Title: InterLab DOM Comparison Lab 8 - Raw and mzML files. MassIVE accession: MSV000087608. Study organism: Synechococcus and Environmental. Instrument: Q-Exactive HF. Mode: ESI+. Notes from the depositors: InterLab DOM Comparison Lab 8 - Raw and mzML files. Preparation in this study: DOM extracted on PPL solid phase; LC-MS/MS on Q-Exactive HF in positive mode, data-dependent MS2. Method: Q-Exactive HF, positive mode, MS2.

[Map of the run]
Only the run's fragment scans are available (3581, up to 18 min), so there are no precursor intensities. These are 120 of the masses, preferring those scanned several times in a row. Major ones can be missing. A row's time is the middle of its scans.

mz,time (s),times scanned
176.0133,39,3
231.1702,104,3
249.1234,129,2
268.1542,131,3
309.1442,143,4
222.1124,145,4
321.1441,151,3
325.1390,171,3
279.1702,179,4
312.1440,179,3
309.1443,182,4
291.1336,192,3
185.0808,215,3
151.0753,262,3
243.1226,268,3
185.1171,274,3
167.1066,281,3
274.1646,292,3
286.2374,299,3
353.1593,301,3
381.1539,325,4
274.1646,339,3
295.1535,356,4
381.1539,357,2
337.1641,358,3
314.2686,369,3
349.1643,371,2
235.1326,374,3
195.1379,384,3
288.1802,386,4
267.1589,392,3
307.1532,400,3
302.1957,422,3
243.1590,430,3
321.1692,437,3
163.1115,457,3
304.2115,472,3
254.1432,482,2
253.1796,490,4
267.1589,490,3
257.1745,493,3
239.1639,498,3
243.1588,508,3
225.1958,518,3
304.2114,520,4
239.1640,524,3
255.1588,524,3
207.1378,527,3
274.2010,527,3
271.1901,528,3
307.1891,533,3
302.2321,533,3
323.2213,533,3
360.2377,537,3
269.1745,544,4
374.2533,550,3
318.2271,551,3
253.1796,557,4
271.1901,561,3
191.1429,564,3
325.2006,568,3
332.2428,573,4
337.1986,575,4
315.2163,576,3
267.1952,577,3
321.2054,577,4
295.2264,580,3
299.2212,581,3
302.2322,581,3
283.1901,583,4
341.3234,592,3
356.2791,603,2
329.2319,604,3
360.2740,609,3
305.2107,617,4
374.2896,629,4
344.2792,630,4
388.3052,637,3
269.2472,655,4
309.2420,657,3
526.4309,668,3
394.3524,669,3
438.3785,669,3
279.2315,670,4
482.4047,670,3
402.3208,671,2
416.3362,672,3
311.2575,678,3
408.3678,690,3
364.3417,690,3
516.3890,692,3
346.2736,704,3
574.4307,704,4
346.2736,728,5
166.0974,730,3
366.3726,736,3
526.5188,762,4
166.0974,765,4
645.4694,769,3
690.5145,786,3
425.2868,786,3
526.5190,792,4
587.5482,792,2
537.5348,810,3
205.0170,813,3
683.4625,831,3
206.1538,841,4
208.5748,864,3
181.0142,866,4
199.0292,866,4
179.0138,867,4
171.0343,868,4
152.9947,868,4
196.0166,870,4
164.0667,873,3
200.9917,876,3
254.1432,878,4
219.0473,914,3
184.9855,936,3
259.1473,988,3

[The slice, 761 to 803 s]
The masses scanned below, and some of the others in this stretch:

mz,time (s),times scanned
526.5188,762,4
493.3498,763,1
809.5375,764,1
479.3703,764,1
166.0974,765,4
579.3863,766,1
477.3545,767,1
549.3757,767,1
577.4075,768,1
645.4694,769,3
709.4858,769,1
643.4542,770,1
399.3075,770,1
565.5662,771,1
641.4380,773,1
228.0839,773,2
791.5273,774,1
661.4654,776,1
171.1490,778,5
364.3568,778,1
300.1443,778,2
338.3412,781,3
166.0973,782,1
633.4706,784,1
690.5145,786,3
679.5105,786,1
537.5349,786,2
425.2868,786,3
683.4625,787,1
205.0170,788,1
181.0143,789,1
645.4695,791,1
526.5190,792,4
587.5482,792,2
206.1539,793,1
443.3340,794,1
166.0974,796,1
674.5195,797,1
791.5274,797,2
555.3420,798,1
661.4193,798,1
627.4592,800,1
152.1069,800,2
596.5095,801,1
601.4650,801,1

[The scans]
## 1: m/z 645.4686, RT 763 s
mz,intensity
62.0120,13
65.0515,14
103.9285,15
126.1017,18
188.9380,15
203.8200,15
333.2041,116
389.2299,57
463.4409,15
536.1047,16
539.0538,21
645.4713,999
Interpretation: Ion formula probably C37H66NaO7+. A better scan would help confirm this. Confidence 0.76.
Assigned peaks:
645.4713 = C37H66NaO7+ precursor
389.2299 = C21H34NaO5+
333.2041 = C18H30NaO4+
Possible structures for C37H66O7 [M+Na]+ (probability):
Bullatacin, CCCCCCCCCCC(O)C1CCC(C2CCC(C(O)CCCCCCCCCCC(O)CC3=CC(C)OC3=O)O2)O1 15%
not listed 85%

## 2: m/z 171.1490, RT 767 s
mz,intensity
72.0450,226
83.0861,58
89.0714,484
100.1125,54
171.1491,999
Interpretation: Ion C9H19N2O+, likely [M+H]+ of C9H18N2O; structure open. Confidence 0.90.
Assigned peaks:
171.1491 = C9H19N2O+ precursor
100.1125 = C6H14N+ loss of C3H5NO
89.0714 = C3H9N2O+ loss of C6H10
83.0861 = C6H11+ loss of C3H8N2O
72.0450 = C3H6NO+ loss of C6H13N
Possible structures for C9H18N2O [M+H]+ (probability):
3-Cyclohexyl-1,1-dimethylurea, CN(C)C(=O)NC1CCCCC1 28%
not listed 72%

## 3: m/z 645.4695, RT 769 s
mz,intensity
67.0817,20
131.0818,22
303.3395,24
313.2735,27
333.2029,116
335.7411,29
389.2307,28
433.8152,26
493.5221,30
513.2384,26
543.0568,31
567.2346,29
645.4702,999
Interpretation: Ion formula probably C37H66NaO7+.

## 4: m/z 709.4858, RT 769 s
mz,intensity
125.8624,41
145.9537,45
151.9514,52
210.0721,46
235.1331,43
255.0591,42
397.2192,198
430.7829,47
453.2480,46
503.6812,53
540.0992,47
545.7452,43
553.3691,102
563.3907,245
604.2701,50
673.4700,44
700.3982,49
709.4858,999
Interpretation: Ion formula probably C38H70NaO10+. This ion alone may not settle the call.

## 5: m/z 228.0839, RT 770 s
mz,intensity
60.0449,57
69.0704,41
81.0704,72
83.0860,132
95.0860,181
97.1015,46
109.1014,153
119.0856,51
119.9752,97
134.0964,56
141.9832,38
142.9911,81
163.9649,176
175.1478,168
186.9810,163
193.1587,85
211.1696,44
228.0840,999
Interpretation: Small ions: 69.0704 C5H9+, 60.0449 C2H6NO+.

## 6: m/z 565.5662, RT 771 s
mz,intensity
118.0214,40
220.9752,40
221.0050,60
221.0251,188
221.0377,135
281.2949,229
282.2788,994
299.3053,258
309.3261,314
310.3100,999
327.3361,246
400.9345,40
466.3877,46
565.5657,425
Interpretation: Likely N-[2-(hexadecanoylamino)ethyl]octadecanamide, CCCCCCCCCCCCCCCCCC(=O)NCCNC(=O)CCCCCCCCCCCCCCC or a close isomer (C36H72N2O2, [M+H]+). Confidence 0.72.
Assigned peaks:
565.5657 = C36H73N2O2+ precursor
310.3100 = C20H40NO+
309.3261 = C20H41N2+
299.3053 = C18H39N2O+
282.2788 = C18H36NO+
281.2949 = C18H37N2+

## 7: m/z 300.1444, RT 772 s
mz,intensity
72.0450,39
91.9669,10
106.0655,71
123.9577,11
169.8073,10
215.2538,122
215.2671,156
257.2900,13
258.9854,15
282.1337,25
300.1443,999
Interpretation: Neutral losses: H2O to 282.1337. Small ions: 106.0655 C7H8N+, 72.0450 C3H6NO+.

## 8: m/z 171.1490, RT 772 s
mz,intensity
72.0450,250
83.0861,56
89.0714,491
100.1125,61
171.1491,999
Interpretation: Ion C9H19N2O+, likely [M+H]+ of C9H18N2O; structure open. Confidence 0.90.
Assigned peaks:
171.1491 = C9H19N2O+ precursor
100.1125 = C6H14N+ loss of C3H5NO
89.0714 = C3H9N2O+ loss of C6H10
83.0861 = C6H11+ loss of C3H8N2O
72.0450 = C3H6NO+ loss of C6H13N
Possible structures for C9H18N2O [M+H]+ (probability):
3-Cyclohexyl-1,1-dimethylurea, CN(C)C(=O)NC1CCCCC1 28%
not listed 72%

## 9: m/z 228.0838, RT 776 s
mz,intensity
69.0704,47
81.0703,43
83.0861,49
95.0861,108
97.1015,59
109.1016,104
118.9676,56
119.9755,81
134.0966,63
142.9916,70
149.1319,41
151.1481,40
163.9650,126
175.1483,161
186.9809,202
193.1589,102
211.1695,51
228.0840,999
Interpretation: Small ions: 69.0704 C5H9+.

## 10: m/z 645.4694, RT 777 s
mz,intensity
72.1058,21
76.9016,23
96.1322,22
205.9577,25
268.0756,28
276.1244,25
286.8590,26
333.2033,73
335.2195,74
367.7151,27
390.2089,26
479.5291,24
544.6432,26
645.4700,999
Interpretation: Ion formula probably C37H66NaO7+. A better scan would help confirm this.

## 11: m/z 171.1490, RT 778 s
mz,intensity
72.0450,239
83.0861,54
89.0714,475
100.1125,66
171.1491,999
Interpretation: Ion C9H19N2O+, likely [M+H]+ of C9H18N2O; structure open. Confidence 0.89.
Assigned peaks:
171.1491 = C9H19N2O+ precursor
100.1125 = C6H14N+ loss of C3H5NO
89.0714 = C3H9N2O+ loss of C6H10
83.0861 = C6H11+ loss of C3H8N2O
72.0450 = C3H6NO+ loss of C6H13N
Possible structures for C9H18N2O [M+H]+ (probability):
3-Cyclohexyl-1,1-dimethylurea, CN(C)C(=O)NC1CCCCC1 28%
not listed 72%

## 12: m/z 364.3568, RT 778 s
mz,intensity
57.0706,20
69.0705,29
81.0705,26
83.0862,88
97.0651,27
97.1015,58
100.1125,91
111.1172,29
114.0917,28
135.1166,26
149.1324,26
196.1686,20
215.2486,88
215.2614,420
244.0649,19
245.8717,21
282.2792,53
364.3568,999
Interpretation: The ion is C24H46NO+. A better scan would help confirm this.

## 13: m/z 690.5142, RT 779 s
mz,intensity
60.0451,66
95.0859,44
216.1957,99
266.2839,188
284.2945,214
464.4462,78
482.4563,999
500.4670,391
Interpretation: Likely the lipid HexCer 31:1;O4 (C37H71NO10, [M+H]+). Confidence 0.80.
Assigned peaks:
500.4670 = C30H62NO4+ loss of C7H10O6
482.4563 = C30H60NO3+
464.4462 = C30H58NO2+
284.2945 = C18H38NO+
266.2839 = C18H36N+
216.1957 = C12H26NO2+
95.0859 = C7H11+
60.0451 = C2H6NO+

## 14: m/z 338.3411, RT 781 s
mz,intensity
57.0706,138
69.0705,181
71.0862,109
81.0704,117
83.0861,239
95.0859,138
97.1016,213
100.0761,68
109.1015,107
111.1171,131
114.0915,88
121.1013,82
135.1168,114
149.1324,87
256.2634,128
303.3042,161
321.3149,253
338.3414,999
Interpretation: Ion C22H44NO+, likely [M+H]+ of C22H43NO; structure open. Confidence 0.95. Likely class: Fatty Acyls.
Assigned peaks:
338.3414 = C22H44NO+ precursor
321.3149 = C22H41O+ loss of NH3
303.3042 = C22H39+ loss of H2O + NH3
256.2634 = C16H34NO+ loss of C6H10
149.1324 = C11H17+
135.1168 = C10H15+
121.1013 = C9H13+
114.0915 = C6H12NO+
111.1171 = C8H15+
109.1015 = C8H13+
100.0761 = C5H10NO+
97.1016 = C7H13+
95.0859 = C7H11+
83.0861 = C6H11+
81.0704 = C6H9+
71.0862 = C5H11+
69.0705 = C5H9+
57.0706 = C4H9+

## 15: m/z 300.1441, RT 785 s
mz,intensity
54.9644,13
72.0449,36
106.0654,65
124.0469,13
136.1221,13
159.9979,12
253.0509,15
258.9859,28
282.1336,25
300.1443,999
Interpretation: Ion formula probably C14H22NO6+. Confidence 0.72.
Assigned peaks:
300.1443 = C14H22NO6+ precursor
282.1336 = C14H20NO5+ loss of H2O
106.0654 = C7H8N+ loss of C7H14O6
72.0449 = C3H6NO+

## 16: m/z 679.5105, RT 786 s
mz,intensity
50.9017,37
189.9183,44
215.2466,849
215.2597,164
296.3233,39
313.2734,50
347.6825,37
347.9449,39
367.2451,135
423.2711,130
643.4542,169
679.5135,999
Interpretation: Reads as inorganic or metal-containing ion. A better scan would help confirm this. Confidence 0.78.

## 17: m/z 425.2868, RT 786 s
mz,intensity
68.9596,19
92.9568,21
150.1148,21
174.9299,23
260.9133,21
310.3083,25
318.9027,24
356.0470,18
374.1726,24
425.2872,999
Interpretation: Ion formula probably C22H42NaO6+.

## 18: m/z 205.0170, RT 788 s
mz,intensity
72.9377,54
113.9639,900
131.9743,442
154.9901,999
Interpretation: Reads as iron adduct ion (FeC7H9N4+). Confidence 0.87.

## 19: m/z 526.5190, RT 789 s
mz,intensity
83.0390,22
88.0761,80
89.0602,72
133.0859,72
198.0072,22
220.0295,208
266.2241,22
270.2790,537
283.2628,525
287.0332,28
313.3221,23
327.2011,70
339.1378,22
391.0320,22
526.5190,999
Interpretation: The ion is C33H68NO3+. Confidence 0.93.
Assigned peaks:
526.5190 = C33H68NO3+ precursor
283.2628 = C18H35O2+
270.2790 = C17H36NO+

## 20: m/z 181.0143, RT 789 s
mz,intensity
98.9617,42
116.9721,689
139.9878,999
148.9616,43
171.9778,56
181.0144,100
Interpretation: Reads as inorganic or metal-containing ion. Confidence 0.80.

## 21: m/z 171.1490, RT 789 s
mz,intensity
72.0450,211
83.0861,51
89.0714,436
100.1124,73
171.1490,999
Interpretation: Ion C9H19N2O+, likely [M+H]+ of C9H18N2O; structure open. Confidence 0.89.
Assigned peaks:
171.1490 = C9H19N2O+ precursor
100.1124 = C6H14N+ loss of C3H5NO
89.0714 = C3H9N2O+ loss of C6H10
83.0861 = C6H11+ loss of C3H8N2O
72.0450 = C3H6NO+ loss of C6H13N
Possible structures for C9H18N2O [M+H]+ (probability):
3-Cyclohexyl-1,1-dimethylurea, CN(C)C(=O)NC1CCCCC1 28%
not listed 72%

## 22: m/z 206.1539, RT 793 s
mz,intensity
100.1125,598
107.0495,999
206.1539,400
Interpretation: Ion C13H20NO+, likely [M+H]+ of C13H19NO; structure open. Confidence 0.98. Likely class: Phenols.
Assigned peaks:
206.1539 = C13H20NO+ precursor
107.0495 = C7H7O+ loss of C6H13N
100.1125 = C6H14N+ loss of C7H6O
Possible structures for C13H19NO [M+H]+ (probability):
2-[(cyclohexylamino)methyl]phenol, Oc1ccccc1CNC1CCCCC1 46%
not listed 54%

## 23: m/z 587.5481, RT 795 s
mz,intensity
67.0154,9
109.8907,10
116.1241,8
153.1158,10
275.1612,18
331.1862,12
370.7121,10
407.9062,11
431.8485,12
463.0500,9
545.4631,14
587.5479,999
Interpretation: The ion is C36H72N2NaO2+. This ion alone may not settle the call.

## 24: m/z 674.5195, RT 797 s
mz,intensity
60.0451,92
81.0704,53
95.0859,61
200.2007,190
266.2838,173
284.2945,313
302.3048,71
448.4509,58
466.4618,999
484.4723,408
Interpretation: Ion C37H72NO9+, likely [M+H]+ of C37H71NO9; structure open. Confidence 0.96. Likely class: Sphingolipids.
Assigned peaks:
484.4723 = C30H62NO3+ loss of C7H10O6
466.4618 = C30H60NO2+
448.4509 = C30H58NO+
284.2945 = C18H38NO+
266.2838 = C18H36N+
200.2007 = C12H26NO+
95.0859 = C7H11+
81.0704 = C6H9+
60.0451 = C2H6NO+

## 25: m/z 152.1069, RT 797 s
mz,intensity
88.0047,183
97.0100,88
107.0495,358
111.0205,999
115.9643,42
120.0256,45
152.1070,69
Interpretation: Ion formula probably C9H14NO+. Much of the strong signal is not assigned to this ion.

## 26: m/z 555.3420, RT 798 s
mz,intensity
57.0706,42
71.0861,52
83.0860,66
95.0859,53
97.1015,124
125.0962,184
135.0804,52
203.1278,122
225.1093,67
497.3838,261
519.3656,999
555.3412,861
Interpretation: Neutral losses: HCl to 519.3656. Small ions: 135.0804 C9H11O+, 125.0962 C8H13O+, 97.1015 C7H13+, 95.0859 C7H11+, 83.0860 C6H11+, 71.0861 C5H11+.

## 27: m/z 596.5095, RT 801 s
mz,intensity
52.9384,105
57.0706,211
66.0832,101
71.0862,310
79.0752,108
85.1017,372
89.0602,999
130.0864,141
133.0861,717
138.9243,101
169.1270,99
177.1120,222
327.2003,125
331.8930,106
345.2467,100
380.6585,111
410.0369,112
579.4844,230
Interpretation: Ion C32H70NO8+, likely [M+NH4]+ of C32H66O8; structure open. Confidence 0.92. Likely class: Organooxygen compounds.
Assigned peaks:
579.4844 = C32H67O8+ loss of NH3
85.1017 = C6H13+
71.0862 = C5H11+
57.0706 = C4H9+
Possible structures for C32H66O8 [M+NH4]+ (probability):
CCCCCCCCCCCCCCCCCCOCCOCCOCCOCCOCCOCCOCCO 51%
not listed 49%

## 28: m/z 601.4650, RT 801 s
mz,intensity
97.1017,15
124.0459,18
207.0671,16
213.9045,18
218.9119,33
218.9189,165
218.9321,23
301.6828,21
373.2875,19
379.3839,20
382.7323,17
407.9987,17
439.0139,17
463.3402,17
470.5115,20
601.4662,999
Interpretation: Comes out with scan 27, and the two masses fit one molecule, C32H66O8, as [M+NH4]+ there and [M+Na]+ here. So this ion is probably C32H66NaO8+.

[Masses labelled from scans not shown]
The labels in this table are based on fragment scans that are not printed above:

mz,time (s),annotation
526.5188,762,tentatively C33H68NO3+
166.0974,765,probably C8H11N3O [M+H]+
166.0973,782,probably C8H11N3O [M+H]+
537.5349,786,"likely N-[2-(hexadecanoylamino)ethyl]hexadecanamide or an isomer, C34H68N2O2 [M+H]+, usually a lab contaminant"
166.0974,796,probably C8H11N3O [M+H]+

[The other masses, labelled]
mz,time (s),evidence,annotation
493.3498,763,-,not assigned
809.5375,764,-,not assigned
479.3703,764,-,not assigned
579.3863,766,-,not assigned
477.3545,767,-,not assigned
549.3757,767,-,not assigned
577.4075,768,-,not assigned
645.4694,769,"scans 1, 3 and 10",tentatively C37H66NaO7+
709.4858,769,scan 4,tentatively C38H70NaO10+
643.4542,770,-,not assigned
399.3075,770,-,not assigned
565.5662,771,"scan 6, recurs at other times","likely N-[2-(hexadecanoylamino)ethyl]octadecanamide or an isomer, C36H72N2O2 [M+H]+, usually a lab contaminant (perhaps background, or a peak's tail)"
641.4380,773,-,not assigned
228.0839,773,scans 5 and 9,not assigned
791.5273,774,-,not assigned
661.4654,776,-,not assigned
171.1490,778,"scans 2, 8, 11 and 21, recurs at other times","probably C9H18N2O [M+H]+ (perhaps background, or a peak's tail)"
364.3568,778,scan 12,probably C24H46NO+
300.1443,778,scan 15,tentatively C14H22NO6+
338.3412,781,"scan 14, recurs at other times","probably C22H43NO [M+H]+ (perhaps background, or a peak's tail)"
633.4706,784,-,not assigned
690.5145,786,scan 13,"likely HexCer 31:1;O4, C37H71NO10 [M+H]+"
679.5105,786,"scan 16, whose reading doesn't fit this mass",not assigned
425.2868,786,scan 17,tentatively C22H42NaO6+
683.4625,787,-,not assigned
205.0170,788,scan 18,probably an iron adduct ion
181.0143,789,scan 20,probably an inorganic or metal-containing ion
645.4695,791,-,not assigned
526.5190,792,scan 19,C33H68NO3+
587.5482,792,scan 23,probably C36H72N2NaO2+
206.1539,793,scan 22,probably C13H19NO [M+H]+
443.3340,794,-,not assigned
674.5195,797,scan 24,probably C37H71NO9 [M+H]+
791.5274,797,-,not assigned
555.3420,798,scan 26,not assigned
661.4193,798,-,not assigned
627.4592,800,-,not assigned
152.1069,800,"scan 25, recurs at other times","tentatively C9H14NO+ (the spectrum may be mixed) (perhaps background, or a peak's tail)"
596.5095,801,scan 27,probably C32H66O8 [M+NH4]+
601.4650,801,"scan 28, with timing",probably [M+Na]+ of the molecule that gives 596.5095 (C32H66O8)

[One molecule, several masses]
- At 801 s, 2 masses probably come from one molecule, C32H66O8: 596.5095 [M+NH4]+ and 601.4650 [M+Na]+.